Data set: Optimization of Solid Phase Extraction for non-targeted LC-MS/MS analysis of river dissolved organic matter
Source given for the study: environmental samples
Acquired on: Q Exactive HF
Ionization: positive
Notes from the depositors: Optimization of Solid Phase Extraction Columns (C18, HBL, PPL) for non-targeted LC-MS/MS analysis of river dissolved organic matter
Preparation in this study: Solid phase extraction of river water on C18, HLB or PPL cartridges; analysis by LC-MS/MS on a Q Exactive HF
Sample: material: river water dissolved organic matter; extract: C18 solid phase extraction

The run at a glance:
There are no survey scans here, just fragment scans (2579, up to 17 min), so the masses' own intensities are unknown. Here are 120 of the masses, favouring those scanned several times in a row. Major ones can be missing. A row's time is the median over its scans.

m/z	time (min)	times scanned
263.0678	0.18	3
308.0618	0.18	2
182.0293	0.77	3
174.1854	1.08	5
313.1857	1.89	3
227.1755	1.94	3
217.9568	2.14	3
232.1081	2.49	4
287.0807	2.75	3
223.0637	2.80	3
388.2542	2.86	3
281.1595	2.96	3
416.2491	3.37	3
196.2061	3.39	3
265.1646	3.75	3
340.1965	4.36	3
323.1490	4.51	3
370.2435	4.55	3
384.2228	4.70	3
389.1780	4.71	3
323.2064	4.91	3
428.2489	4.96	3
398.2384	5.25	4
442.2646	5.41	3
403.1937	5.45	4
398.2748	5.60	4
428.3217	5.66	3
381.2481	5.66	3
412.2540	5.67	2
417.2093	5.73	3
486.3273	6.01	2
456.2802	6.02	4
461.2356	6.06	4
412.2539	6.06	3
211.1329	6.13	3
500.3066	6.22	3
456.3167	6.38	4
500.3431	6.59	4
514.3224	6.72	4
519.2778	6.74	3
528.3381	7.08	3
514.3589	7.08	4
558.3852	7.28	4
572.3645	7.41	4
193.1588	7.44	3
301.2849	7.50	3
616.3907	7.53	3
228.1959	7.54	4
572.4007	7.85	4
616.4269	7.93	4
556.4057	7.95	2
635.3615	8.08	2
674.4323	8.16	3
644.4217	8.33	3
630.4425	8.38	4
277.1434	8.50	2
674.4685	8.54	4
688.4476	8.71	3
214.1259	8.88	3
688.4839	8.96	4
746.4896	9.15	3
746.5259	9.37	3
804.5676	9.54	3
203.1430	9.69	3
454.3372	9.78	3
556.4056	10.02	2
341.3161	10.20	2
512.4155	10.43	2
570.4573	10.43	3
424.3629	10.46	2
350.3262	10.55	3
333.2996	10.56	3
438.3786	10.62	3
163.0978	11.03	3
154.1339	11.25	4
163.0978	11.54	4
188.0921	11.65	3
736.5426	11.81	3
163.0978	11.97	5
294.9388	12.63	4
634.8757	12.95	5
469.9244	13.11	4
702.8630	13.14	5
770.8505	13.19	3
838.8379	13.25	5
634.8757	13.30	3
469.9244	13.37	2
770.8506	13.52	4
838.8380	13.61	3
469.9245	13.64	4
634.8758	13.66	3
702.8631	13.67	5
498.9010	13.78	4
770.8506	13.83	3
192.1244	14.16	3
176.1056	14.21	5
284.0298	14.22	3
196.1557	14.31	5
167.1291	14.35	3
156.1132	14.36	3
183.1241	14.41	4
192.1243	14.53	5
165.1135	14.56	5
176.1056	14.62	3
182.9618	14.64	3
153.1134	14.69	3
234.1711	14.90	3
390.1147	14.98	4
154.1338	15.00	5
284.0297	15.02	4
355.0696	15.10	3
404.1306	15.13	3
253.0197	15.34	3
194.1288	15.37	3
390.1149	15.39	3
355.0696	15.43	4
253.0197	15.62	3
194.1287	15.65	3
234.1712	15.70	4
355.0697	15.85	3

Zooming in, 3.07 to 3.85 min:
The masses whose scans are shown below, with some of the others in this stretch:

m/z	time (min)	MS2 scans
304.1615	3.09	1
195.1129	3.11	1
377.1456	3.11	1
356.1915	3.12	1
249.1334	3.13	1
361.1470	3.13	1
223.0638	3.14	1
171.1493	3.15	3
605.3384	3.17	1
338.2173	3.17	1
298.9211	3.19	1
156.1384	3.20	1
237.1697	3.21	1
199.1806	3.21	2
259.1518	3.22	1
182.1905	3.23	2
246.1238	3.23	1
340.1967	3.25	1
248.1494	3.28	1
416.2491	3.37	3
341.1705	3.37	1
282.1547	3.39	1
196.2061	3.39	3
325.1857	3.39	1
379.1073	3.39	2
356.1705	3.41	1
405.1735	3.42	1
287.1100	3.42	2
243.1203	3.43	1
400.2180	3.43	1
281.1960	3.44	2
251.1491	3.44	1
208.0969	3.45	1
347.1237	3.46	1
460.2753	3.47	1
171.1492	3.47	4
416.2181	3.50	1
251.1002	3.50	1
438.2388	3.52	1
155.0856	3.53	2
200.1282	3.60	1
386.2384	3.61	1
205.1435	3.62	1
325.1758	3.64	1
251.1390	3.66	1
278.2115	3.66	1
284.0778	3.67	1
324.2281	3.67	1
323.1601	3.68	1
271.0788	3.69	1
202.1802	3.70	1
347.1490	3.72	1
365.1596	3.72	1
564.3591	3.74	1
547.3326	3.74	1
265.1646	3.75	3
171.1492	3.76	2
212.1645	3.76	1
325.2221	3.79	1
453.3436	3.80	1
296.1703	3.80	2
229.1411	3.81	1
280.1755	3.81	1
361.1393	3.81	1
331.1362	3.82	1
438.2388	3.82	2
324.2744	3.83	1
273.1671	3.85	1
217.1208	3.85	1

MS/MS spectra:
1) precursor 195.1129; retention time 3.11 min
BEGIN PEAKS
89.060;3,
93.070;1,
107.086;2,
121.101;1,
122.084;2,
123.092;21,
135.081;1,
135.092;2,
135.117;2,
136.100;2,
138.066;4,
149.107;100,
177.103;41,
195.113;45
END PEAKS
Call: Ion formula C10H15N2O2+; adduct and structure open.
Peak formulas, by exact mass: 123.092 = C7H11N2+ (loss of C3H4O2); 149.107 = C9H13N2+ (loss of CH2O2); 177.103 = C10H13N2O+ (loss of H2O); 195.113 = C10H15N2O2+ precursor
Chance of each structure for C10H14N2O2 [M+H]+: 3-ethyl-4-(1H-imidazol-5-ylmethyl)oxolan-2-one, CCC1C(=O)OCC1Cc1cnc[nH]1, p=0.11; Laccarin, CC(O)=C1C(O)=NC2C1=NCCC2C, p=0.07; 3-(4,5,6,7-tetrahydro-1H-benzimidazol-2-yl)propanoic acid, O=C(O)CCc1nc2c([nH]1)CCCC2, p=0.04; other, p=0.78

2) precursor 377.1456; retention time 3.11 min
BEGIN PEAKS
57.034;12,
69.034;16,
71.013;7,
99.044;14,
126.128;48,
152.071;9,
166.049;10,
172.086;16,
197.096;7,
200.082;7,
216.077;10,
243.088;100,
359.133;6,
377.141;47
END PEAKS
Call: Level 3: C17H20N4O6 | [M+H]+ | Riboflavin or isomer | Cc1cc2nc3c(=O)[nH]c(=O)nc-3n(CC(O)C(O)C(O)CO)c2cc1C.
Peak formulas, by exact mass: 57.034 = C3H5O+; 69.034 = C4H5O+; 71.013 = C3H3O2+; 99.044 = C5H7O2+; 172.086 = C10H10N3+; 200.082 = C11H10N3O+ (loss of C6H11NO5); 216.077 = C11H10N3O2+ (loss of C6H11NO4); 243.088 = C12H11N4O2+ (loss of C5H10O4)

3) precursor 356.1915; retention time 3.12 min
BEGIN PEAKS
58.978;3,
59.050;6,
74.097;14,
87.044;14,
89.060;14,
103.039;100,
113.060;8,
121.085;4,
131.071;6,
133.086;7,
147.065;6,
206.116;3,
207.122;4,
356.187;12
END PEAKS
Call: Ion C14H30NO9+, likely [M+NH4]+ of C14H26O9; structure open.
Peak formulas, by exact mass: 59.050 = C3H7O+; 87.044 = C4H7O2+; 89.060 = C4H9O2+; 103.039 = C4H7O3+; 113.060 = C6H9O2+; 131.071 = C6H11O3+; 133.086 = C6H13O3+; 147.065 = C6H11O4+

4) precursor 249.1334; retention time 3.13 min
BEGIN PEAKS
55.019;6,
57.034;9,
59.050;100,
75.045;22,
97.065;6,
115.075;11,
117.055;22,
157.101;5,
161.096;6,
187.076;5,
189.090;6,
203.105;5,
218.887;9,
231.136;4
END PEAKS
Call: Best ion formula, uncertain: C11H21O6+. Another ion of the same compound would help confirm this.
Peak formulas, by exact mass: 55.019 = C3H3O+ (loss of C8H18O5); 57.034 = C3H5O+ (loss of C8H16O5); 59.050 = C3H7O+ (loss of C8H14O5); 75.045 = C3H7O2+ (loss of C8H14O4); 97.065 = C6H9O+ (loss of C5H12O5); 115.075 = C6H11O2+ (loss of C5H10O4); 117.055 = C5H9O3+ (loss of C6H12O3)

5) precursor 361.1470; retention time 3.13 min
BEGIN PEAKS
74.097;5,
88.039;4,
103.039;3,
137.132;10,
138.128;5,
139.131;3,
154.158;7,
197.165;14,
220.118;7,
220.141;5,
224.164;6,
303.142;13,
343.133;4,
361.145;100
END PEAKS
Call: Elutes with scan 3, and the two masses fit one molecule, C14H26O9, as [M+NH4]+ there and [M+Na]+ here. From this scan alone: By mass alone: 138.128 C9H16N+, 103.039 C4H7O3+, 88.039 C3H6NO2+, 74.097 C4H12N+.

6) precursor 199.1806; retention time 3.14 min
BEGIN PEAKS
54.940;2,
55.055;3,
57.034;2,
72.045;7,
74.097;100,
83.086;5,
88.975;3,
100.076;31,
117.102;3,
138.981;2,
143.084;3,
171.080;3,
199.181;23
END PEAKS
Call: Ion C11H23N2O+, likely [M+H]+ of C11H22N2O; structure open.
Peak formulas, by exact mass: 72.045 = C3H6NO+ (loss of C8H17N); 74.097 = C4H12N+ (loss of C7H11NO); 83.086 = C6H11+ (loss of C5H12N2O); 100.076 = C5H10NO+ (loss of C6H13N); 199.181 = C11H23N2O+ precursor
Chance of each structure for C11H22N2O [M+H]+: 3-cyclohexyl-1,1-diethylurea, CCN(CC)C(=O)NC1CCCCC1, p=0.20; other, p=0.80

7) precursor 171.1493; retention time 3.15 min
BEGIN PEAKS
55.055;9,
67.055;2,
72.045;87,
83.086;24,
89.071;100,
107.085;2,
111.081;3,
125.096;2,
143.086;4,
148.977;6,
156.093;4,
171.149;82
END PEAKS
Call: Ion C9H19N2O+, likely [M+H]+ of C9H18N2O; structure open.
Peak formulas, by exact mass: 55.055 = C4H7+ (loss of C5H12N2O); 72.045 = C3H6NO+ (loss of C6H13N); 83.086 = C6H11+ (loss of C3H8N2O); 89.071 = C3H9N2O+ (loss of C6H10); 171.149 = C9H19N2O+ precursor
Chance of each structure for C9H18N2O [M+H]+: 3-Cyclohexyl-1,1-dimethylurea, CN(C)C(=O)NC1CCCCC1, p=0.24; other, p=0.76

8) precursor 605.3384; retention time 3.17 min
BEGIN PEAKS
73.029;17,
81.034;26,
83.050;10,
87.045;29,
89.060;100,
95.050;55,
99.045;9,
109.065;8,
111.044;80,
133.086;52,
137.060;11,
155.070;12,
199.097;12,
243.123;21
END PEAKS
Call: Formula C26H52O15 ([M+H]+), rings plus double bonds: 1. No structure assigned.
Peak formulas, by exact mass: 73.029 = C3H5O2+; 81.034 = C5H5O+; 83.050 = C5H7O+; 87.045 = C4H7O2+; 89.060 = C4H9O2+; 95.050 = C6H7O+; 99.045 = C5H7O2+; 109.065 = C7H9O+; 111.044 = C6H7O2+; 133.086 = C6H13O3+; 137.060 = C8H9O2+; 155.070 = C8H11O3+; 199.097 = C10H15O4+; 243.123 = C12H19O5+

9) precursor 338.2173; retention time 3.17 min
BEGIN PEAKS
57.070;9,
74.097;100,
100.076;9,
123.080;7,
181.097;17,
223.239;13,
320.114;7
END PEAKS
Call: By mass alone: 100.076 C5H10NO+, 57.070 C4H9+.

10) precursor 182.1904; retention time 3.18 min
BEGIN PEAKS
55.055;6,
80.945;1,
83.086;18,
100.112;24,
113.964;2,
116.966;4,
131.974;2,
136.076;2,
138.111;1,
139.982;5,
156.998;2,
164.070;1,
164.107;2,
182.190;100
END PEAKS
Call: Ion formula C12H24N+; adduct and structure open.
Peak formulas, by exact mass: 55.055 = C4H7+ (loss of C8H17N); 83.086 = C6H11+ (loss of C6H13N); 100.112 = C6H14N+ (loss of C6H10); 182.190 = C12H24N+ precursor

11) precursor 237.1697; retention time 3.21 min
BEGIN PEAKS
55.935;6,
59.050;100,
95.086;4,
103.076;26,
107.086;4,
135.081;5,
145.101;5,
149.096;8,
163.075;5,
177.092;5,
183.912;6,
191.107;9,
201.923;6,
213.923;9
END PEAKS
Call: Ion C11H25O5+, likely [M+H]+ of C11H24O5; structure open.
Peak formulas, by exact mass: 59.050 = C3H7O+ (loss of C8H18O4); 95.086 = C7H11+; 103.076 = C5H11O2+ (loss of C6H14O3); 107.086 = C8H11+; 135.081 = C9H11O+; 149.096 = C10H13O+

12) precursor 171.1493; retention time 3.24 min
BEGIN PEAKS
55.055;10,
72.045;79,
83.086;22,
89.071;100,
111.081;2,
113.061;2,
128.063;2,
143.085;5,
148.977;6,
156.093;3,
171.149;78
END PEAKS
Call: Ion C9H19N2O+, likely [M+H]+ of C9H18N2O; structure open.
Peak formulas, by exact mass: 55.055 = C4H7+ (loss of C5H12N2O); 72.045 = C3H6NO+ (loss of C6H13N); 83.086 = C6H11+ (loss of C3H8N2O); 89.071 = C3H9N2O+ (loss of C6H10); 171.149 = C9H19N2O+ precursor
Chance of each structure for C9H18N2O [M+H]+: 3-Cyclohexyl-1,1-dimethylurea, CN(C)C(=O)NC1CCCCC1, p=0.24; other, p=0.76

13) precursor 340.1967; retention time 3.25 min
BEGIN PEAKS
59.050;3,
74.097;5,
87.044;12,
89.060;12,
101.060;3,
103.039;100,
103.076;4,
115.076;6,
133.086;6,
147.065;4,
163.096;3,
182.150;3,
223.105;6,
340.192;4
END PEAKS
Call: Ion formula C14H30NO8+; adduct and structure open.
Peak formulas, by exact mass: 87.044 = C4H7O2+; 89.060 = C4H9O2+; 103.039 = C4H7O3+; 115.076 = C6H11O2+; 133.086 = C6H13O3+; 147.065 = C6H11O4+ (loss of C8H19NO4)
Chance of each structure for C14H26O8 [M+NH4]+: 1,4,7,10,13,16,19-heptaoxacyclohenicosan-2-one, O=C1COCCOCCOCCOCCOCCOCCO1, p=0.13; C=COCCOCCOCCOCCOCCOCC(=O)O, p=0.05; CC(C)(C)OC(=O)COCCOCCOCCOCC(=O)O, p=0.03; other, p=0.79

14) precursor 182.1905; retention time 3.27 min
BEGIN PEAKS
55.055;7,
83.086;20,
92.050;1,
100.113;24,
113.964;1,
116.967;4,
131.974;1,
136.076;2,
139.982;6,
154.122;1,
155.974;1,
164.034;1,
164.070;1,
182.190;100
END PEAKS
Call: Ion formula C12H24N+; adduct and structure open.
Peak formulas, by exact mass: 55.055 = C4H7+ (loss of C8H17N); 83.086 = C6H11+ (loss of C6H13N); 100.113 = C6H14N+ (loss of C6H10); 182.190 = C12H24N+ precursor

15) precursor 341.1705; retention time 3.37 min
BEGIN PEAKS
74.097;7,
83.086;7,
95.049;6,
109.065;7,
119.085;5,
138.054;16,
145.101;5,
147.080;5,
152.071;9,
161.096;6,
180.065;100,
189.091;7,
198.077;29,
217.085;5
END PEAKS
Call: Ion formula C16H25N2O6+; adduct and structure open. This scan alone may not settle the call.
Peak formulas, by exact mass: 74.097 = C4H12N+; 83.086 = C6H11+; 95.049 = C6H7O+; 109.065 = C7H9O+; 119.085 = C9H11+; 138.054 = C7H8NO2+; 145.101 = C11H13+ (loss of C5H12N2O6); 147.080 = C10H11O+ (loss of C6H14N2O5); 152.071 = C8H10NO2+ (loss of C8H15NO4); 161.096 = C11H13O+ (loss of C5H12N2O5); 180.065 = C9H10NO3+ (loss of C7H15NO3); 189.091 = C12H13O2+ (loss of C4H12N2O4); 198.077 = C9H12NO4+ (loss of C7H13NO2)

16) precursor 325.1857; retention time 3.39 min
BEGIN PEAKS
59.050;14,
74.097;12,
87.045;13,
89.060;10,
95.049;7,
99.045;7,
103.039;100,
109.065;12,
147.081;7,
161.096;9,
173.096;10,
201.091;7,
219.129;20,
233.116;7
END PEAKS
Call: Best ion formula, uncertain: C14H29O8+.
Peak formulas, by exact mass: 59.050 = C3H7O+; 87.045 = C4H7O2+; 89.060 = C4H9O2+; 95.049 = C6H7O+; 99.045 = C5H7O2+; 103.039 = C4H7O3+; 109.065 = C7H9O+; 147.081 = C10H11O+; 161.096 = C11H13O+; 173.096 = C12H13O+

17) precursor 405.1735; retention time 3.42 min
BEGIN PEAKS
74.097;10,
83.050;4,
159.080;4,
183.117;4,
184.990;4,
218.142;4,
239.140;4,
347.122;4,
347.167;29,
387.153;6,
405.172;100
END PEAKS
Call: By mass alone: 83.050 C5H7O+, 74.097 C4H12N+.

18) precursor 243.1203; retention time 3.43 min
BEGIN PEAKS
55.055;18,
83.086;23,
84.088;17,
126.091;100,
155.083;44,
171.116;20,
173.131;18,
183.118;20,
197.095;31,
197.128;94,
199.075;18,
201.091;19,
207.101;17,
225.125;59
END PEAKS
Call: By mass alone: 126.091 C7H12NO+.

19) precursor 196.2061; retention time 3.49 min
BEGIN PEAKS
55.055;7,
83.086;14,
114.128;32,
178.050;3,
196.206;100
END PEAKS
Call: [M+H]+ of C13H25N; best candidate, uncertain: N,N-Dicyclohexylmethylamine, CN(C1CCCCC1)C1CCCCC1.
Peak formulas, by exact mass: 55.055 = C4H7+ (loss of C9H19N); 83.086 = C6H11+ (loss of C7H15N); 114.128 = C7H16N+ (loss of C6H10); 196.206 = C13H26N+ precursor
Chance of each structure for C13H25N [M+H]+: N,N-Dicyclohexylmethylamine, CN(C1CCCCC1)C1CCCCC1, p=0.60; N-hept-6-enylcyclohexanamine, C=CCCCCCNC1CCCCC1, p=0.07; other, p=0.33

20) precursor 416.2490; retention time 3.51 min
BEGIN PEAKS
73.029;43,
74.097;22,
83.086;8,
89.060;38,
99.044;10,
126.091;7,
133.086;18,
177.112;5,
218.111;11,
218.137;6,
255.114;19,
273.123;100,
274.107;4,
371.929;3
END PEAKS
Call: Ion formula C17H38NO10+; adduct and structure open. This scan alone may not settle the call.
Peak formulas, by exact mass: 73.029 = C3H5O2+; 83.086 = C6H11+; 89.060 = C4H9O2+; 99.044 = C5H7O2+; 133.086 = C6H13O3+; 177.112 = C8H17O4+

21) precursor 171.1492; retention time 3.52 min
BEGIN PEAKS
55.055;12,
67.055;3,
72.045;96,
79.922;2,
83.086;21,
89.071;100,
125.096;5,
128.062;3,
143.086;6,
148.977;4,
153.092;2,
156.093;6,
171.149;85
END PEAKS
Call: Ion C9H19N2O+, likely [M+H]+ of C9H18N2O; structure open.
Peak formulas, by exact mass: 55.055 = C4H7+ (loss of C5H12N2O); 72.045 = C3H6NO+ (loss of C6H13N); 83.086 = C6H11+ (loss of C3H8N2O); 89.071 = C3H9N2O+ (loss of C6H10); 125.096 = C8H13O+ (loss of CH6N2); 171.149 = C9H19N2O+ precursor
Chance of each structure for C9H18N2O [M+H]+: 3-Cyclohexyl-1,1-dimethylurea, CN(C)C(=O)NC1CCCCC1, p=0.24; other, p=0.76

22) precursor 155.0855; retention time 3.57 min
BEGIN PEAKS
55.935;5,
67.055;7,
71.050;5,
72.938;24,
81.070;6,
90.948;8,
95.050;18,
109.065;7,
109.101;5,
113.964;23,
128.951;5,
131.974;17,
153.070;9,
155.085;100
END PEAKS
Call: Unassigned.

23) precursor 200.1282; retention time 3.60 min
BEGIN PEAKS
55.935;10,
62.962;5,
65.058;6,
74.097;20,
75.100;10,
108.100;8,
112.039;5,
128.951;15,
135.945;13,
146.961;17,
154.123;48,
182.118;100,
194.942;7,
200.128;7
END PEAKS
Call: Best ion formula, uncertain: C10H18NO3+. This spectrum alone may not be enough to confirm it.
Peak formulas, by exact mass: 74.097 = C4H12N+ (loss of C6H6O3); 112.039 = C5H6NO2+ (loss of C5H12O); 154.123 = C9H16NO+ (loss of CH2O2); 182.118 = C10H16NO2+ (loss of H2O); 200.128 = C10H18NO3+ precursor

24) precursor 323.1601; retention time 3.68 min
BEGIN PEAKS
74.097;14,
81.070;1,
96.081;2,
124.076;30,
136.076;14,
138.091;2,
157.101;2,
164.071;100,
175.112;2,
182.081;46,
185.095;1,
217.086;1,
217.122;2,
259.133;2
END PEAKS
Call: Best ion formula, uncertain: C16H23N2O5+.
Peak formulas, by exact mass: 74.097 = C4H12N+; 124.076 = C7H10NO+ (loss of C9H13NO4); 136.076 = C8H10NO+ (loss of C8H13NO4); 164.071 = C9H10NO2+ (loss of C7H13NO3); 182.081 = C9H12NO3+ (loss of C7H11NO2)

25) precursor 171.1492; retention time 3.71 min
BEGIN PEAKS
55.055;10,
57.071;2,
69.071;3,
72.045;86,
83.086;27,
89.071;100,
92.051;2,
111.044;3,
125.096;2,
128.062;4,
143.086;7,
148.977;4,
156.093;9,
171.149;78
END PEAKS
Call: Ion C9H19N2O+, likely [M+H]+ of C9H18N2O; structure open.
Peak formulas, by exact mass: 55.055 = C4H7+ (loss of C5H12N2O); 72.045 = C3H6NO+ (loss of C6H13N); 83.086 = C6H11+ (loss of C3H8N2O); 89.071 = C3H9N2O+ (loss of C6H10); 171.149 = C9H19N2O+ precursor
Chance of each structure for C9H18N2O [M+H]+: 3-Cyclohexyl-1,1-dimethylurea, CN(C)C(=O)NC1CCCCC1, p=0.24; other, p=0.76

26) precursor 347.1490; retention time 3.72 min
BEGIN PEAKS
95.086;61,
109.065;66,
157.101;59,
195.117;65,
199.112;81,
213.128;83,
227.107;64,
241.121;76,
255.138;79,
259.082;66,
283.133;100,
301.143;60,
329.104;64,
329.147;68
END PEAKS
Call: Ion C19H23O6+, likely [M+H]+ of C19H22O6; structure open.
Peak formulas, by exact mass: 95.086 = C7H11+; 109.065 = C7H9O+; 157.101 = C12H13+ (loss of C7H10O6); 195.117 = C15H15+ (loss of C4H8O6); 199.112 = C14H15O+ (loss of C5H8O5); 213.128 = C15H17O+ (loss of C4H6O5); 227.107 = C15H15O2+ (loss of C4H8O4); 255.138 = C17H19O2+ (loss of C2H4O4); 283.133 = C18H19O3+ (loss of CH2O2 + H2O); 301.143 = C18H21O4+ (loss of CH2O2)

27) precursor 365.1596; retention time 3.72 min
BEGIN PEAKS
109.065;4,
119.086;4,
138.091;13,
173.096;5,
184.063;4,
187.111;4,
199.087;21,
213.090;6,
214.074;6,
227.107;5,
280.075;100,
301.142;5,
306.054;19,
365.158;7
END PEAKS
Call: Best ion formula, uncertain: C19H25O7+. Another ion of the same compound would help confirm this.

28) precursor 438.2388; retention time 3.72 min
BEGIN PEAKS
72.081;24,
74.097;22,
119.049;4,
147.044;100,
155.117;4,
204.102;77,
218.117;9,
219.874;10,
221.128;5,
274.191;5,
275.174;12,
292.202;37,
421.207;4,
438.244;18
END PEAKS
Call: [M+H]+ of C25H31N3O4; best candidate, uncertain: Dicoumaroyl Spermidine, O=C(C=Cc1ccc(O)cc1)NCCCCNCCCNC(=O)C=Cc1ccc(O)cc1.
Peak formulas, by exact mass: 72.081 = C4H10N+; 74.097 = C4H12N+; 119.049 = C8H7O+; 147.044 = C9H7O2+; 204.102 = C12H14NO2+; 218.117 = C13H16NO2+; 274.191 = C16H24N3O+ (loss of C9H8O3); 292.202 = C16H26N3O2+ (loss of C9H6O2); 438.244 = C25H32N3O4+ precursor
Chance of each structure for C25H31N3O4 [M+H]+: Dicoumaroyl Spermidine, O=C(C=Cc1ccc(O)cc1)NCCCCNCCCNC(=O)C=Cc1ccc(O)cc1, p=0.52; O=C1CC(c2ccc(O)cc2)NCCCN(C(=O)C=Cc2ccc(O)cc2)CCCCN1, p=0.09; O=C1CC(c2ccc(O)cc2)NCCCCN(C(=O)C=Cc2ccc(O)cc2)CCCN1 (in silico), p=0.03; other, p=0.36

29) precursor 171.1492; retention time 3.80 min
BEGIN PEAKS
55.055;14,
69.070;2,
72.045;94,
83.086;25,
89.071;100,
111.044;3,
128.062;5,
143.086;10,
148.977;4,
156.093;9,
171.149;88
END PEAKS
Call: Ion C9H19N2O+, likely [M+H]+ of C9H18N2O; structure open.
Peak formulas, by exact mass: 55.055 = C4H7+ (loss of C5H12N2O); 72.045 = C3H6NO+ (loss of C6H13N); 83.086 = C6H11+ (loss of C3H8N2O); 89.071 = C3H9N2O+ (loss of C6H10); 171.149 = C9H19N2O+ precursor
Chance of each structure for C9H18N2O [M+H]+: 3-Cyclohexyl-1,1-dimethylurea, CN(C)C(=O)NC1CCCCC1, p=0.24; other, p=0.76

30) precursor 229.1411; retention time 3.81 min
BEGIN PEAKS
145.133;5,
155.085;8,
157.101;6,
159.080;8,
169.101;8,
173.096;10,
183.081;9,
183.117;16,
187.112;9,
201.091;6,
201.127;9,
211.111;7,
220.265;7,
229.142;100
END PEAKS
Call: No confident match or formula.

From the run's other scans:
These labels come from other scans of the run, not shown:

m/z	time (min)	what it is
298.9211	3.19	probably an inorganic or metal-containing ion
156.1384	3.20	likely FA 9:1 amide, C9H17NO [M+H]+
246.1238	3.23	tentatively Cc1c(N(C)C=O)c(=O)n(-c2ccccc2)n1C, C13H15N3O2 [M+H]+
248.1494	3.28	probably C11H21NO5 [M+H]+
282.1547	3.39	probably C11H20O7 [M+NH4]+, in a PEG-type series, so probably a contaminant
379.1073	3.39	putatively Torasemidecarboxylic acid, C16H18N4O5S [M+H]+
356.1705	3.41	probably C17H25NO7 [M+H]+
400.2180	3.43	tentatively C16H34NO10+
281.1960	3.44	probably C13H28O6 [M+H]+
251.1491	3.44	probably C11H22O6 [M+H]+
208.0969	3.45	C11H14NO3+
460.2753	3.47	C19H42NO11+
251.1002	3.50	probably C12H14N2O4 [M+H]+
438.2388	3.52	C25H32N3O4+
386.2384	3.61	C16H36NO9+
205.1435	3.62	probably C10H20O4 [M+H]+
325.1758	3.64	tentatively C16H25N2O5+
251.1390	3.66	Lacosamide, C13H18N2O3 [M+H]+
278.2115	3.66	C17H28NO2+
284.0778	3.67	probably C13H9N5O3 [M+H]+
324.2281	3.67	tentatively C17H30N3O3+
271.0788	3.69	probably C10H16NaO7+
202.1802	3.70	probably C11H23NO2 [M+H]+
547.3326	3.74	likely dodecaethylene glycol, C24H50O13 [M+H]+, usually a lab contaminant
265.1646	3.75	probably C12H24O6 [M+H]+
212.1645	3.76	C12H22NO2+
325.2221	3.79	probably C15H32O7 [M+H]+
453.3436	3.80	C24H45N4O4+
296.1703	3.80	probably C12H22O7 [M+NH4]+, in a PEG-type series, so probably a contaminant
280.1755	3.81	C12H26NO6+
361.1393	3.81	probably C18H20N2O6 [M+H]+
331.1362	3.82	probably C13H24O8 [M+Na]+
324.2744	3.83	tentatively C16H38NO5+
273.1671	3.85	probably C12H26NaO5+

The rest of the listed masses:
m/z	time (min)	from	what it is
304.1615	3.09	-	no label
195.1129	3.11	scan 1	C10H15N2O2+
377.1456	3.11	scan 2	tentatively Riboflavin or an isomer, C17H20N4O6 [M+H]+
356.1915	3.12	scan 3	probably C14H26O9 [M+NH4]+
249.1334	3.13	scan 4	tentatively C11H21O6+
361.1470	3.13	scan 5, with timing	probably [M+Na]+ of the molecule that gives 356.1915 (C14H26O9)
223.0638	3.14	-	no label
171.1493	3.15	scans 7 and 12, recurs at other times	probably C9H18N2O [M+H]+ (perhaps background, or a peak's tail)
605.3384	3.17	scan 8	probably C26H52O15 [M+H]+
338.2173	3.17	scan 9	no label
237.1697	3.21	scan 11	probably C11H24O5 [M+H]+
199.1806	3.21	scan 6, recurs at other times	probably C11H22N2O [M+H]+ (perhaps background, or a peak's tail)
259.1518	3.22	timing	probably [M+Na]+ of the molecule that gives 237.1697 (C11H24O5)
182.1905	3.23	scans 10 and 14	C12H24N+
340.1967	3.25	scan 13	C14H30NO8+, in a PEG-type series, so probably a contaminant
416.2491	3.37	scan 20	probably C17H38NO10+
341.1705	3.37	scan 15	probably C16H25N2O6+
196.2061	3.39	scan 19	tentatively N,N-Dicyclohexylmethylamine, C13H25N [M+H]+, usually a lab contaminant
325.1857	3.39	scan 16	tentatively C14H29O8+
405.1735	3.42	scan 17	no label
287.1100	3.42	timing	probably [M+Na]+ of the molecule that gives 282.1547 (C11H20O7), in a PEG-type series, so probably a contaminant
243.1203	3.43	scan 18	no label
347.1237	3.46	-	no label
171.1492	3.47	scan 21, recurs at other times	probably C9H18N2O [M+H]+ (perhaps background, or a peak's tail)
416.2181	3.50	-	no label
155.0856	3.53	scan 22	no label
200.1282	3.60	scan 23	tentatively C10H18NO3+
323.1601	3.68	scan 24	tentatively C16H23N2O5+
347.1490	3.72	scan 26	probably C19H22O6 [M+H]+
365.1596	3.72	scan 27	tentatively C19H25O7+
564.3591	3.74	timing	probably [M+NH4]+ of the molecule that gives 547.3326 (likely dodecaethylene glycol), usually a lab contaminant
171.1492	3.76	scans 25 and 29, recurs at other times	probably C9H18N2O [M+H]+ (perhaps background, or a peak's tail)
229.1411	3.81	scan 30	no label
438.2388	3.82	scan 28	tentatively Dicoumaroyl Spermidine, C25H31N3O4 [M+H]+
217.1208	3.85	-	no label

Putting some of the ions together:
- At 3.12 min, 2 masses probably come from one molecule, C14H26O9: 356.1915 [M+NH4]+ and 361.1470 [M+Na]+.
- At 3.21 min, 2 masses probably come from one molecule, C11H24O5: 237.1697 [M+H]+ and 259.1518 [M+Na]+.
- At 3.39 min, 2 masses probably come from one molecule, C11H20O7, in a PEG-type series, so probably a contaminant: 282.1547 [M+NH4]+ and 287.1100 [M+Na]+.
- At 3.74 min, 2 masses probably come from one molecule, likely dodecaethylene glycol (C24H50O13), usually a lab contaminant: 547.3326 [M+H]+ and 564.3591 [M+NH4]+.